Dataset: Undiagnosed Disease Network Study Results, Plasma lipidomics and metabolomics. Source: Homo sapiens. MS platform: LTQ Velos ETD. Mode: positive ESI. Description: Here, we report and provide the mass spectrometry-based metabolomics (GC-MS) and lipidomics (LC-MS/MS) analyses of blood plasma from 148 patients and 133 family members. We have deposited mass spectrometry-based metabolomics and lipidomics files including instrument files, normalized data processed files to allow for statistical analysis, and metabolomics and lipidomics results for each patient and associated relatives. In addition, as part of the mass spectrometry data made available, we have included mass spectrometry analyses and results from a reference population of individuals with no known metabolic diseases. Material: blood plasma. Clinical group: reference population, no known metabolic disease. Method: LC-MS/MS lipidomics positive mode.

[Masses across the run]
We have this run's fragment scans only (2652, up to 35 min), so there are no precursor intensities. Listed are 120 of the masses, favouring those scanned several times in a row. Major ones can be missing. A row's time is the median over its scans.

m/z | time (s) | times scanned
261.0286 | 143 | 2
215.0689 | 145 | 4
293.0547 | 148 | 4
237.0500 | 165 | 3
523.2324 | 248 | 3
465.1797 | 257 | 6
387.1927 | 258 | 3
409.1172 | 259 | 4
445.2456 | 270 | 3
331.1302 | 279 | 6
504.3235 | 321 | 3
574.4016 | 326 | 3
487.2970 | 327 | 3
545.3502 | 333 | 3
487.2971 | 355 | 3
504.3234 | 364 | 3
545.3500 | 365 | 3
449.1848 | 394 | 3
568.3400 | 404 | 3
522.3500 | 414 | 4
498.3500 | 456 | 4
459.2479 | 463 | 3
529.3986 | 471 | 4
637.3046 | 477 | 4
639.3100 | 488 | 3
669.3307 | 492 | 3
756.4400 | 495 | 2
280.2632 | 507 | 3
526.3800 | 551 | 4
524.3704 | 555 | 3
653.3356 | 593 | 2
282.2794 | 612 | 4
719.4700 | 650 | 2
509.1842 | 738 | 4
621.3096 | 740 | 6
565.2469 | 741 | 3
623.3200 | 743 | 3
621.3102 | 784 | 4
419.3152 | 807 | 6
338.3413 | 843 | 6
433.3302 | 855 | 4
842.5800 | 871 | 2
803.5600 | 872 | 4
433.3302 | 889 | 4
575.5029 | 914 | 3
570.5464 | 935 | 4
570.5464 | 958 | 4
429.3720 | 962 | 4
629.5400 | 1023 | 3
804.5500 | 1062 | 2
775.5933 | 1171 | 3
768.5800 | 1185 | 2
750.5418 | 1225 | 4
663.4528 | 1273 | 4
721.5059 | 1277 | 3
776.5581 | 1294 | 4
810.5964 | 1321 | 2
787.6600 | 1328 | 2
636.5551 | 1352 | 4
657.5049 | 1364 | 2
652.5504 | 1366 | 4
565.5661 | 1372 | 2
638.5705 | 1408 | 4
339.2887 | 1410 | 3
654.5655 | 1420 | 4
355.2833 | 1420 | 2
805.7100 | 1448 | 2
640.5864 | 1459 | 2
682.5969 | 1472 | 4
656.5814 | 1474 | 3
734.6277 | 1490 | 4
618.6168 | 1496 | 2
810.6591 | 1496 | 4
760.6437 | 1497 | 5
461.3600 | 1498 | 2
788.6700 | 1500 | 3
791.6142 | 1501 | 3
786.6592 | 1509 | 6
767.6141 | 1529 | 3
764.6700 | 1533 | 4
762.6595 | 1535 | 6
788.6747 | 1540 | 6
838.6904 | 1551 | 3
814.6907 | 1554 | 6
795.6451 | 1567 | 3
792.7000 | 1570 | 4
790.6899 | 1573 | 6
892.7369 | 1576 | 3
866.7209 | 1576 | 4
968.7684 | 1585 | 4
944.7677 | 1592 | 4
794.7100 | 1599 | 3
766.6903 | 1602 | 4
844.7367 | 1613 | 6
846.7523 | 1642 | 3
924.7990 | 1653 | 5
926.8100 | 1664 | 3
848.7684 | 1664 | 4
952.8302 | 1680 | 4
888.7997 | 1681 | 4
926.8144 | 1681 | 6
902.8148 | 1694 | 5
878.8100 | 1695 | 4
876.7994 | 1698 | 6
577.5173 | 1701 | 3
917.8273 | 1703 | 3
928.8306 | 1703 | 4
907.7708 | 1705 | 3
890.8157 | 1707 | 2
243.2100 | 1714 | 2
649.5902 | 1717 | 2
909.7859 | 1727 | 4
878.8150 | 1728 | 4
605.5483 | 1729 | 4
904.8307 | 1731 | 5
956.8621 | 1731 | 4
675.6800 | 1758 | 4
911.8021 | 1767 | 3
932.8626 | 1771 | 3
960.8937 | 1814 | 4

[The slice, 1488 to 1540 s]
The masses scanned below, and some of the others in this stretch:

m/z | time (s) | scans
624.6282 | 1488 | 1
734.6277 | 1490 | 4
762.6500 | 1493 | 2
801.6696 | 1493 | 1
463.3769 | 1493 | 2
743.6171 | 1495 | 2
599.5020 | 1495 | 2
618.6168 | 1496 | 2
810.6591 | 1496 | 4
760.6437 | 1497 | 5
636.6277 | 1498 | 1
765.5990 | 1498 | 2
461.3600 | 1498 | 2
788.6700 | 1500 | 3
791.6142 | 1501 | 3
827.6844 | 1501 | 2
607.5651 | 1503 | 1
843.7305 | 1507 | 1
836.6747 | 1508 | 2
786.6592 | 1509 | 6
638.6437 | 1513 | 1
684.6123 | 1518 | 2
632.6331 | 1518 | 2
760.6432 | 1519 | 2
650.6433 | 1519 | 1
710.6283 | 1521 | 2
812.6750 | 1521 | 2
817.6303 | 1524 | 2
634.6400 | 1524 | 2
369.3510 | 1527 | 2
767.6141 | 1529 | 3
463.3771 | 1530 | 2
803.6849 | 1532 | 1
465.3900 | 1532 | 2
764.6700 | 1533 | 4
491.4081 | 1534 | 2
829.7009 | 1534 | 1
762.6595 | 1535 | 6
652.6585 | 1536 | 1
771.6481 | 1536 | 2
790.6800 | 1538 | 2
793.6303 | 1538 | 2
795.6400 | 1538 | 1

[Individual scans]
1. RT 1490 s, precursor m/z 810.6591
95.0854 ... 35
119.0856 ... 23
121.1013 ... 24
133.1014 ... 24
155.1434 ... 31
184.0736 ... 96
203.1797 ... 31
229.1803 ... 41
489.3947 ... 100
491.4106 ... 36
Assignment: [M+NH4]+ of TG 48:7, C51H84O6 (rule-based lipid annotation).
Annotated peaks: 491.4106 C31H55O4+; 489.3947 C31H53O4+; 229.1803 C13H25O3+; 203.1797 C15H23+; 155.1434 C10H19O+; 133.1014 C10H13+; 121.1013 C9H13+; 119.0856 C9H11+; 95.0854 C7H11+

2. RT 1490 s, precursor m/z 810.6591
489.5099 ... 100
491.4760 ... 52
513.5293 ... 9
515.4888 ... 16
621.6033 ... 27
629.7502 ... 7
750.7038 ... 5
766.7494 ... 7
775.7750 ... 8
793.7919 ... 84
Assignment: Ion formula C51H88NO6+; adduct and structure open. This scan alone may not settle the call.

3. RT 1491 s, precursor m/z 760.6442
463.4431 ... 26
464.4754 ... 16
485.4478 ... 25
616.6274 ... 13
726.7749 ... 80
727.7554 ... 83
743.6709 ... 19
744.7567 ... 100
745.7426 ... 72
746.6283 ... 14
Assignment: Best ion formula, uncertain: C47H86NO6+. This scan alone may not settle the call.

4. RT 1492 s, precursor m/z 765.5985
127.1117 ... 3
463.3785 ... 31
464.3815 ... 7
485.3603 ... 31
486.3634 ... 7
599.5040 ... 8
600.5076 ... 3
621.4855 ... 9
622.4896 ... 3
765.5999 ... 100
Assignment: Best ion formula, uncertain: C47H82NaO6+.
Annotated peaks: 765.5999 precursor; 621.4855 C39H66NaO4+; 599.5040 C39H67O4+; 463.3785 C29H51O4+; 127.1117 C8H15O+

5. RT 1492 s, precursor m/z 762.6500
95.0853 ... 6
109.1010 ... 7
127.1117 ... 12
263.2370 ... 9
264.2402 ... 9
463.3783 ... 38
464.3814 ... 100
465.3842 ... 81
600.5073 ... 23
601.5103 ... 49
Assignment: Low-mass fragments fit 127.1117 C8H15O+, 109.1010 C8H13+, 95.0853 C7H11+.

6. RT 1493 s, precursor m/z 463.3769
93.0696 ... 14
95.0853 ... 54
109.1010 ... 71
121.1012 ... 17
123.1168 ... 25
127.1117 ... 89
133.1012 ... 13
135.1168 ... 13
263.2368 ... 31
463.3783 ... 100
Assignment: Ion formula C29H51O4+; adduct and structure open. Class: Glycerolipids.
Annotated peaks: 463.3783 precursor; 263.2368 C18H31O+; 135.1168 C10H15+; 133.1012 C10H13+; 127.1117 C8H15O+; 123.1168 C9H15+; 121.1012 C9H13+; 109.1010 C8H13+; 95.0853 C7H11+; 93.0696 C7H9+

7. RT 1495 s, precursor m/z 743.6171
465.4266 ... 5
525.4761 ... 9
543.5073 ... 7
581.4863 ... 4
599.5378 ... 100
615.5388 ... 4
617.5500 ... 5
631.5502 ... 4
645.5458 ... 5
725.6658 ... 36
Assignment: Ion C47H83O6+, likely [M+H]+ of C47H82O6; structure open. This scan alone may not settle the call.
Annotated peaks: 645.5458 C41H73O5+ (loss of C6H10O); 617.5500 C40H73O4+; 599.5378 C40H71O3+

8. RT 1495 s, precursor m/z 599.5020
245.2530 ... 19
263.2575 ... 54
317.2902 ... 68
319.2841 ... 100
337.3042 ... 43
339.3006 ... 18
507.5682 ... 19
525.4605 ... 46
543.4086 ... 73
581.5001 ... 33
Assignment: Best ion formula, uncertain: C39H67O4+.

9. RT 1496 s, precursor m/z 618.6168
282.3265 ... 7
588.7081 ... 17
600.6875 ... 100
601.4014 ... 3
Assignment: Likely inorganic or metal-containing ion. This scan alone may not settle the call.

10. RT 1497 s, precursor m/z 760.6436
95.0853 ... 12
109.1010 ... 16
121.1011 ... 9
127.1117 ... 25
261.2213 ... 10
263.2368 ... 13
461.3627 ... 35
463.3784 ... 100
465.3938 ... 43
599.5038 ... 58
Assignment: Comes out with scan 7, and the two masses fit one molecule, C47H82O6, as [M+H]+ there and [M+NH4]+ here. Level 3: TG 44:4 | C47H82O6 | [M+NH4]+.
Annotated peaks: 599.5038 C39H67O4+; 465.3938 C29H53O4+; 463.3784 C29H51O4+; 461.3627 C29H49O4+; 263.2368 C18H31O+; 261.2213 C18H29O+; 127.1117 C8H15O+; 121.1011 C9H13+; 109.1010 C8H13+; 95.0853 C7H11+

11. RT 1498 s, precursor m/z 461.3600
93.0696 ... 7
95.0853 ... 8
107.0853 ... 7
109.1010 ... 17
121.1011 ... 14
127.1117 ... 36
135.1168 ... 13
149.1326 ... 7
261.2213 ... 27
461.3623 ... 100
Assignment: Best ion formula, uncertain: C29H49O4+. May be an in-source fragment.
Annotated peaks: 461.3623 precursor; 261.2213 C18H29O+; 149.1326 C11H17+; 135.1168 C10H15+; 127.1117 C8H15O+; 121.1011 C9H13+; 109.1010 C8H13+; 107.0853 C8H11+; 95.0853 C7H11+; 93.0696 C7H9+

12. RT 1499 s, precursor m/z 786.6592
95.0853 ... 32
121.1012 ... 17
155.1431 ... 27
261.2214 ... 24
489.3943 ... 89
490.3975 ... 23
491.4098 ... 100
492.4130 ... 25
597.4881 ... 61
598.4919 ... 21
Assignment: triacylglycerol; TG 46:5; C49H84O6; [M+NH4]+. Only the total of carbons and double bonds is known.
Annotated peaks: 597.4881 C39H65O4+; 491.4098 C31H55O4+; 489.3943 C31H53O4+; 261.2214 C18H29O+; 155.1431 C10H19O+; 121.1012 C9H13+; 95.0853 C7H11+

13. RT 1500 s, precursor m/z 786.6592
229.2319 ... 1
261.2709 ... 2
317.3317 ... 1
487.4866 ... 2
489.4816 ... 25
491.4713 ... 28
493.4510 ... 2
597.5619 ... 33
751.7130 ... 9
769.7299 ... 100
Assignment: Ion formula C49H88NO6+; adduct and structure open. This scan alone may not settle the call. Some main peaks are unassigned, so the spectrum may be mixed.

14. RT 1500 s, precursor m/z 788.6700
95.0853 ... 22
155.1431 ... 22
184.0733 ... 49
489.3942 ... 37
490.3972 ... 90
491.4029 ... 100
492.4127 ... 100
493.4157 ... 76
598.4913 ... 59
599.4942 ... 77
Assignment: Low-mass fragments fit 155.1431 C10H19O+, 95.0853 C7H11+.

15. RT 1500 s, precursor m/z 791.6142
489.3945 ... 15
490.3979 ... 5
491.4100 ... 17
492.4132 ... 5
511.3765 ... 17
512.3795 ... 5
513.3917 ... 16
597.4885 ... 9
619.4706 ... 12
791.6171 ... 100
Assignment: Best ion formula, uncertain: C49H84NaO6+.
Annotated peaks: 791.6171 precursor; 619.4706 C39H64NaO4+; 597.4885 C39H65O4+; 491.4100 C31H55O4+; 489.3945 C31H53O4+

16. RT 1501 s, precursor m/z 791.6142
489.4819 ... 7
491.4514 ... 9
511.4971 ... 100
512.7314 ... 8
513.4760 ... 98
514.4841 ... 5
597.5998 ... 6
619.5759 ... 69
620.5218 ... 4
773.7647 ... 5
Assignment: Ion formula C49H84NaO6+; adduct and structure open. This scan alone may not settle the call.

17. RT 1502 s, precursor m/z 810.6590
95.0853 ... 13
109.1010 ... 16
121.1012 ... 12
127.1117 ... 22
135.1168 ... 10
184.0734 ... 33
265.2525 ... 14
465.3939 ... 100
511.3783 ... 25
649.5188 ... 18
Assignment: Lipid: TG 48:7 (C51H84O6, [M+NH4]+).
Annotated peaks: 649.5188 C43H69O4+; 511.3783 C33H51O4+; 465.3939 C29H53O4+; 265.2525 C18H33O+; 135.1168 C10H15+; 127.1117 C8H15O+; 121.1012 C9H13+; 109.1010 C8H13+; 95.0853 C7H11+

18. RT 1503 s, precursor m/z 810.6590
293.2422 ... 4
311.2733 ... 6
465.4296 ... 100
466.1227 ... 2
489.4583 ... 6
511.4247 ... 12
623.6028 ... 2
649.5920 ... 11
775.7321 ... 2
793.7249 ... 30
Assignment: Best ion formula, uncertain: C51H88NO6+.
Annotated peaks: 649.5920 C45H77O2+; 465.4296 C30H57O3+; 311.2733 C23H35+

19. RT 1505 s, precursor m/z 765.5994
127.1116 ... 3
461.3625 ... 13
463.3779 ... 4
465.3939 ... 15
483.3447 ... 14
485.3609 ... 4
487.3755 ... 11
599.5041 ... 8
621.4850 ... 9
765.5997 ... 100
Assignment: Elutes with scan 10, and together they fit one molecule, C47H82O6, as [M+NH4]+ there and [M+Na]+ here. The ion is then C47H82NaO6+.
Annotated peaks: 765.5997 precursor; 621.4850 C39H66NaO4+; 599.5041 C39H67O4+; 465.3939 C29H53O4+; 463.3779 C29H51O4+; 461.3625 C29H49O4+; 127.1116 C8H15O+

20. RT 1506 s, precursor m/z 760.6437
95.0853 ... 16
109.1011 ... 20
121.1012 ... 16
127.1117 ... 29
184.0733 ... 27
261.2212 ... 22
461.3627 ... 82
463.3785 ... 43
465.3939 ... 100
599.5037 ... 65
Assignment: Elutes with scan 7, and together they fit one molecule, C47H82O6, as [M+H]+ there and [M+NH4]+ here. [M+NH4]+ of TG 44:4, C47H82O6 (rule-based lipid annotation).
Annotated peaks: 599.5037 C39H67O4+; 465.3939 C29H53O4+; 463.3785 C29H51O4+; 461.3627 C29H49O4+; 261.2212 C18H29O+; 127.1117 C8H15O+; 121.1012 C9H13+; 109.1011 C8H13+; 95.0853 C7H11+

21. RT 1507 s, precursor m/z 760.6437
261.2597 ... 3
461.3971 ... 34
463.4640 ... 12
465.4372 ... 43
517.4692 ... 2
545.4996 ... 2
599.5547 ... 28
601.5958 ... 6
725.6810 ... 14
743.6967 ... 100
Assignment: Comes out with scan 7, and the two masses fit one molecule, C47H82O6, as [M+H]+ there and [M+NH4]+ here. So this ion is probably C47H86NO6+.

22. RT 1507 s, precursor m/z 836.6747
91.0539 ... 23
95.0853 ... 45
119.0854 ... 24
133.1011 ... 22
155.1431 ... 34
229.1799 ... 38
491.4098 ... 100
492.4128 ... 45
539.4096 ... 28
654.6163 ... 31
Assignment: Ion formula C53H90NO6+; adduct and structure open. Class: Glycerolipids.
Annotated peaks: 654.6163 C44H80NO2+; 539.4096 C35H55O4+; 491.4098 C31H55O4+; 229.1799 C13H25O3+; 155.1431 C10H19O+; 133.1011 C10H13+; 119.0854 C9H11+; 95.0853 C7H11+; 91.0539 C7H7+

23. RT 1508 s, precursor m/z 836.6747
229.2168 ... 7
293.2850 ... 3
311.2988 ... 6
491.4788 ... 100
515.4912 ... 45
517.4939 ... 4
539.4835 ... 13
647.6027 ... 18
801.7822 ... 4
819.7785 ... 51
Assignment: Ion formula C53H90NO6+; adduct and structure open. This scan alone may not settle the call.

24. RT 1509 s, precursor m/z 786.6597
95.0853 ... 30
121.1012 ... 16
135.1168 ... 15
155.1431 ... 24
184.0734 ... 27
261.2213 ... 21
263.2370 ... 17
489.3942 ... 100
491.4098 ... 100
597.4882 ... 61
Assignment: Lipid: TG 46:5 (C49H84O6, [M+NH4]+).
Annotated peaks: 597.4882 C39H65O4+; 491.4098 C31H55O4+; 489.3942 C31H53O4+; 263.2370 C18H31O+; 261.2213 C18H29O+; 155.1431 C10H19O+; 135.1168 C10H15+; 121.1012 C9H13+; 95.0853 C7H11+

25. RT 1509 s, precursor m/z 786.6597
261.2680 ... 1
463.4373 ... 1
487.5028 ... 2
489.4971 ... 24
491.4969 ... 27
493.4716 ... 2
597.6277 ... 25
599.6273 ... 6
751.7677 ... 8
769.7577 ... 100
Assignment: Ion formula C49H88NO6+; adduct and structure open. This scan alone may not settle the call. Some main peaks are unassigned, so the spectrum may be mixed.

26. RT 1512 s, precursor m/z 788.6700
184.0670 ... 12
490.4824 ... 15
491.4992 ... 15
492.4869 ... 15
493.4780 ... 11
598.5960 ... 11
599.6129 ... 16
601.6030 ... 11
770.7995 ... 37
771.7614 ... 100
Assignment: Best ion formula, uncertain: C49H90NO6+. This scan alone may not settle the call. Some main peaks are unassigned, so the spectrum may be mixed.

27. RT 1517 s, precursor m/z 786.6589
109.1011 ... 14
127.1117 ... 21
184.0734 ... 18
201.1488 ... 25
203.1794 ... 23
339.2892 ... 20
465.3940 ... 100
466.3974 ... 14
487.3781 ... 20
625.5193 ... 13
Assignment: Lipid: TG 46:5 (C49H84O6, [M+NH4]+).
Annotated peaks: 625.5193 C41H69O4+; 487.3781 C31H51O4+; 465.3940 C29H53O4+; 339.2892 C21H39O3+; 203.1794 C15H23+; 201.1488 C11H21O3+; 127.1117 C8H15O+; 109.1011 C8H13+

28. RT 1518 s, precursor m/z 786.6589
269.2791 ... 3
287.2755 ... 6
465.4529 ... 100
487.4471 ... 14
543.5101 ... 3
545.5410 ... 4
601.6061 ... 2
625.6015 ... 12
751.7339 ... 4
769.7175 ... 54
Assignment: Ion formula C49H88NO6+; adduct and structure open. Class: Glycerolipids. This scan alone may not settle the call.

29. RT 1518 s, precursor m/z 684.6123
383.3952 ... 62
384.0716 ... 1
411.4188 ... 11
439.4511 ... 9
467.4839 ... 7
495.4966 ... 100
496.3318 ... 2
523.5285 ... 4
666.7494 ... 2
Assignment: Best ion formula, uncertain: C41H82NO6+. This scan alone may not settle the call.

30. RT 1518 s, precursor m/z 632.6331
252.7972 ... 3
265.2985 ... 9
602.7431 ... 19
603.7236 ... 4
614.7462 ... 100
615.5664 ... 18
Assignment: Likely inorganic or metal-containing ion.

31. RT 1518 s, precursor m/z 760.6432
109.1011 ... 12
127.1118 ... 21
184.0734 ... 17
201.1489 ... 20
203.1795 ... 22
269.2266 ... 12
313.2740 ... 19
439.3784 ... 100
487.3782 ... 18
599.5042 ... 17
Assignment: Lipid: TG 44:4 (C47H82O6, [M+NH4]+).
Annotated peaks: 599.5042 C39H67O4+; 487.3782 C31H51O4+; 439.3784 C27H51O4+; 313.2740 C19H37O3+; 269.2266 C20H29+; 203.1795 C15H23+; 201.1489 C11H21O3+; 127.1118 C8H15O+; 109.1011 C8H13+

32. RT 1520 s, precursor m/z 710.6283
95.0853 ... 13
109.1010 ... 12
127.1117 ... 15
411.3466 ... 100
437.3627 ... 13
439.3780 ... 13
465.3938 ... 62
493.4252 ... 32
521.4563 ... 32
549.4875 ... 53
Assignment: triacylglycerol; TG 40:1; C43H80O6; [M+NH4]+.
Annotated peaks: 549.4875 C35H65O4+; 521.4563 C33H61O4+; 493.4252 C31H57O4+; 465.3938 C29H53O4+; 439.3780 C27H51O4+; 437.3627 C27H49O4+; 411.3466 C25H47O4+; 127.1117 C8H15O+; 109.1010 C8H13+; 95.0853 C7H11+

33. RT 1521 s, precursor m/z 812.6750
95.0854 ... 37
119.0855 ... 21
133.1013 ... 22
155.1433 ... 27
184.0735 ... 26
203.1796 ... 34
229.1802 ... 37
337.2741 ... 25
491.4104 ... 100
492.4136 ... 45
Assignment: Level 3: TG 48:6 | C51H86O6 | [M+NH4]+.
Annotated peaks: 491.4104 C31H55O4+; 337.2741 C21H37O3+; 229.1802 C13H25O3+; 203.1796 C15H23+; 155.1433 C10H19O+; 133.1013 C10H13+; 119.0855 C9H11+; 95.0854 C7H11+

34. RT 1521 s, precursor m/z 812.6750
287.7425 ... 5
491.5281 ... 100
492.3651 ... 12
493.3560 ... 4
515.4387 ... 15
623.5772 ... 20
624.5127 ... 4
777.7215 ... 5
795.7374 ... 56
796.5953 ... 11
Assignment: Ion formula C51H90NO6+; adduct and structure open. This scan alone may not settle the call.

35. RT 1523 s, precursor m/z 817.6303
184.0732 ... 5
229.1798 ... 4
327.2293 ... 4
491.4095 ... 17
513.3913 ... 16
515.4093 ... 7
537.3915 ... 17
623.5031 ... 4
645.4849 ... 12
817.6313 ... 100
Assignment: Appears at about the same time as scan 33, and the two masses fit one molecule, C51H86O6, as [M+NH4]+ there and [M+Na]+ here. So this ion is probably C51H86NaO6+.
Annotated peaks: 817.6313 precursor; 645.4849 C41H66NaO4+; 515.4093 C33H55O4+; 491.4095 C31H55O4+; 327.2293 C20H32NaO2+; 229.1798 C13H25O3+

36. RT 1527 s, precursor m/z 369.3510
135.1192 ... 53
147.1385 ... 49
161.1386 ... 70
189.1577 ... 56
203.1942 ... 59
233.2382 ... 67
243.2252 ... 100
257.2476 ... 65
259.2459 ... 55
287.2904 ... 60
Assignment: Best ion formula, uncertain: C27H45+. This scan alone may not settle the call. Some main peaks are unassigned, so the spectrum may be mixed.

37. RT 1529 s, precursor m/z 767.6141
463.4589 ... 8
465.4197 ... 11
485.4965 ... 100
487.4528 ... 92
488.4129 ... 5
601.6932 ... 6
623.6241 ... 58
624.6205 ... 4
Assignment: Ion formula C47H84NaO6+; adduct and structure open. This scan alone may not settle the call.

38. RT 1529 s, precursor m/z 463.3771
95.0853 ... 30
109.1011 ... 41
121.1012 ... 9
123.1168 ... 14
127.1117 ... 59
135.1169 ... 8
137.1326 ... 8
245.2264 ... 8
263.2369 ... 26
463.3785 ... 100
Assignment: Ion formula C29H51O4+; adduct and structure open. Class: Glycerolipids.
Annotated peaks: 463.3785 precursor; 263.2369 C18H31O+; 245.2264 C18H29+; 137.1326 C10H17+; 135.1169 C10H15+; 127.1117 C8H15O+; 123.1168 C9H15+; 121.1012 C9H13+; 109.1011 C8H13+; 95.0853 C7H11+

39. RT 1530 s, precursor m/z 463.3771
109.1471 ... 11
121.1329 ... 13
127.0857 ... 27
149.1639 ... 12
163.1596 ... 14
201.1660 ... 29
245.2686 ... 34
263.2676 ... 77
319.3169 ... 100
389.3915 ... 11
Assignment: Ion formula C29H51O4+; adduct and structure open. This scan alone may not settle the call. Some main peaks are unassigned, so the spectrum may be mixed.

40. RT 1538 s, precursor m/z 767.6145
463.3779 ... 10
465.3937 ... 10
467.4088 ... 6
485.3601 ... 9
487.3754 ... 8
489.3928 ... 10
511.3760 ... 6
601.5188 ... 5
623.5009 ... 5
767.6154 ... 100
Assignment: Best ion formula, uncertain: C47H84NaO6+.
Annotated peaks: 767.6154 precursor; 623.5009 C39H68NaO4+; 511.3760 C31H52NaO4+; 487.3754 C29H52NaO4+; 465.3937 C29H53O4+; 463.3779 C29H51O4+

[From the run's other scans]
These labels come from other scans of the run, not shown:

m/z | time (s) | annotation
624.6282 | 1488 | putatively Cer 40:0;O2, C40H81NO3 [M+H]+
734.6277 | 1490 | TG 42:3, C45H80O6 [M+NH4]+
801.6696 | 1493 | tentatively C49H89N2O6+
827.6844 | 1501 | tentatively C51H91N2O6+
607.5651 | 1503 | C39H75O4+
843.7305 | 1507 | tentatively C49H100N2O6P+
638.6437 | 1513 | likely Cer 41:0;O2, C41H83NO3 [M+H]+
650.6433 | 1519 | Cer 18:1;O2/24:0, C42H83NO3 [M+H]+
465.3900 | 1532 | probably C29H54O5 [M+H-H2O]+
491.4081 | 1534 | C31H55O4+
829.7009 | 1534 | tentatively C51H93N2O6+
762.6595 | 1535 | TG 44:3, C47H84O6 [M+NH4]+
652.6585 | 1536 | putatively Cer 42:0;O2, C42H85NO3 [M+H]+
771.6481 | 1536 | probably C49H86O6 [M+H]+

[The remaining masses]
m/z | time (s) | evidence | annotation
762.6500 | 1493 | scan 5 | not assigned
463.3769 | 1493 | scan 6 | C29H51O4+
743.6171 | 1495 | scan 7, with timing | probably [M+H]+ of the molecule that gives 760.6437 (TG 44:4)
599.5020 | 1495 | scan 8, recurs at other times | tentatively C39H67O4+ (perhaps background, or a peak's tail)
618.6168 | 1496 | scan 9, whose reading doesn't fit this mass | not assigned
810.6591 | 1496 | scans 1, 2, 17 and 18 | TG 48:7, C51H84O6 [M+NH4]+
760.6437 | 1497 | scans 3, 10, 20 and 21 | TG 44:4, C47H82O6 [M+NH4]+
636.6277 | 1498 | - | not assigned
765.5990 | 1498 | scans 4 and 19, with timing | probably [M+Na]+ of the molecule that gives 760.6437 (TG 44:4)
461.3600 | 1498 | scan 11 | tentatively C29H49O4+
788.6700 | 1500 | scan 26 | tentatively C49H90NO6+ (the spectrum may be mixed)
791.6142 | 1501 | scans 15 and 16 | tentatively C49H84NaO6+
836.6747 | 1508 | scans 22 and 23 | C53H90NO6+
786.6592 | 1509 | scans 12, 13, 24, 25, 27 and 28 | TG 46:5, C49H84O6 [M+NH4]+
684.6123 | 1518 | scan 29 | tentatively C41H82NO6+
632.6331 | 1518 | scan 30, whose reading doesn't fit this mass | not assigned
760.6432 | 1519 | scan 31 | TG 44:4, C47H82O6 [M+NH4]+
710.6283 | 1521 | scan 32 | TG 40:1, C43H80O6 [M+NH4]+
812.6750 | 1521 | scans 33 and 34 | TG 48:6, C51H86O6 [M+NH4]+
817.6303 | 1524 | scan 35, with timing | probably [M+Na]+ of the molecule that gives 812.6750 (TG 48:6)
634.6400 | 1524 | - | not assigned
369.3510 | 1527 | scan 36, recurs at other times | tentatively C27H45+ (the spectrum may be mixed) (perhaps background, or a peak's tail)
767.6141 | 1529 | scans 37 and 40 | probably C47H84NaO6+
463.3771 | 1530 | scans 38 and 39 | C29H51O4+
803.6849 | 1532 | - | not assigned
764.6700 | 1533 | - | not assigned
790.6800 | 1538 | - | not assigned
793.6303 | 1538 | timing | probably [M+Na]+ of the molecule that gives 771.6481 (C49H86O6)
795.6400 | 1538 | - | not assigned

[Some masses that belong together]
- At 1497 s, 3 masses probably come from one molecule, TG 44:4 (C47H82O6): 760.6437 [M+NH4]+, 743.6171 [M+H]+ and 765.5990 [M+Na]+.
- At 1521 s, 2 masses probably come from one molecule, TG 48:6 (C51H86O6): 812.6750 [M+NH4]+ and 817.6303 [M+Na]+.
- At 1536 s, 2 masses probably come from one molecule, C49H86O6: 771.6481 [M+H]+ and 793.6303 [M+Na]+.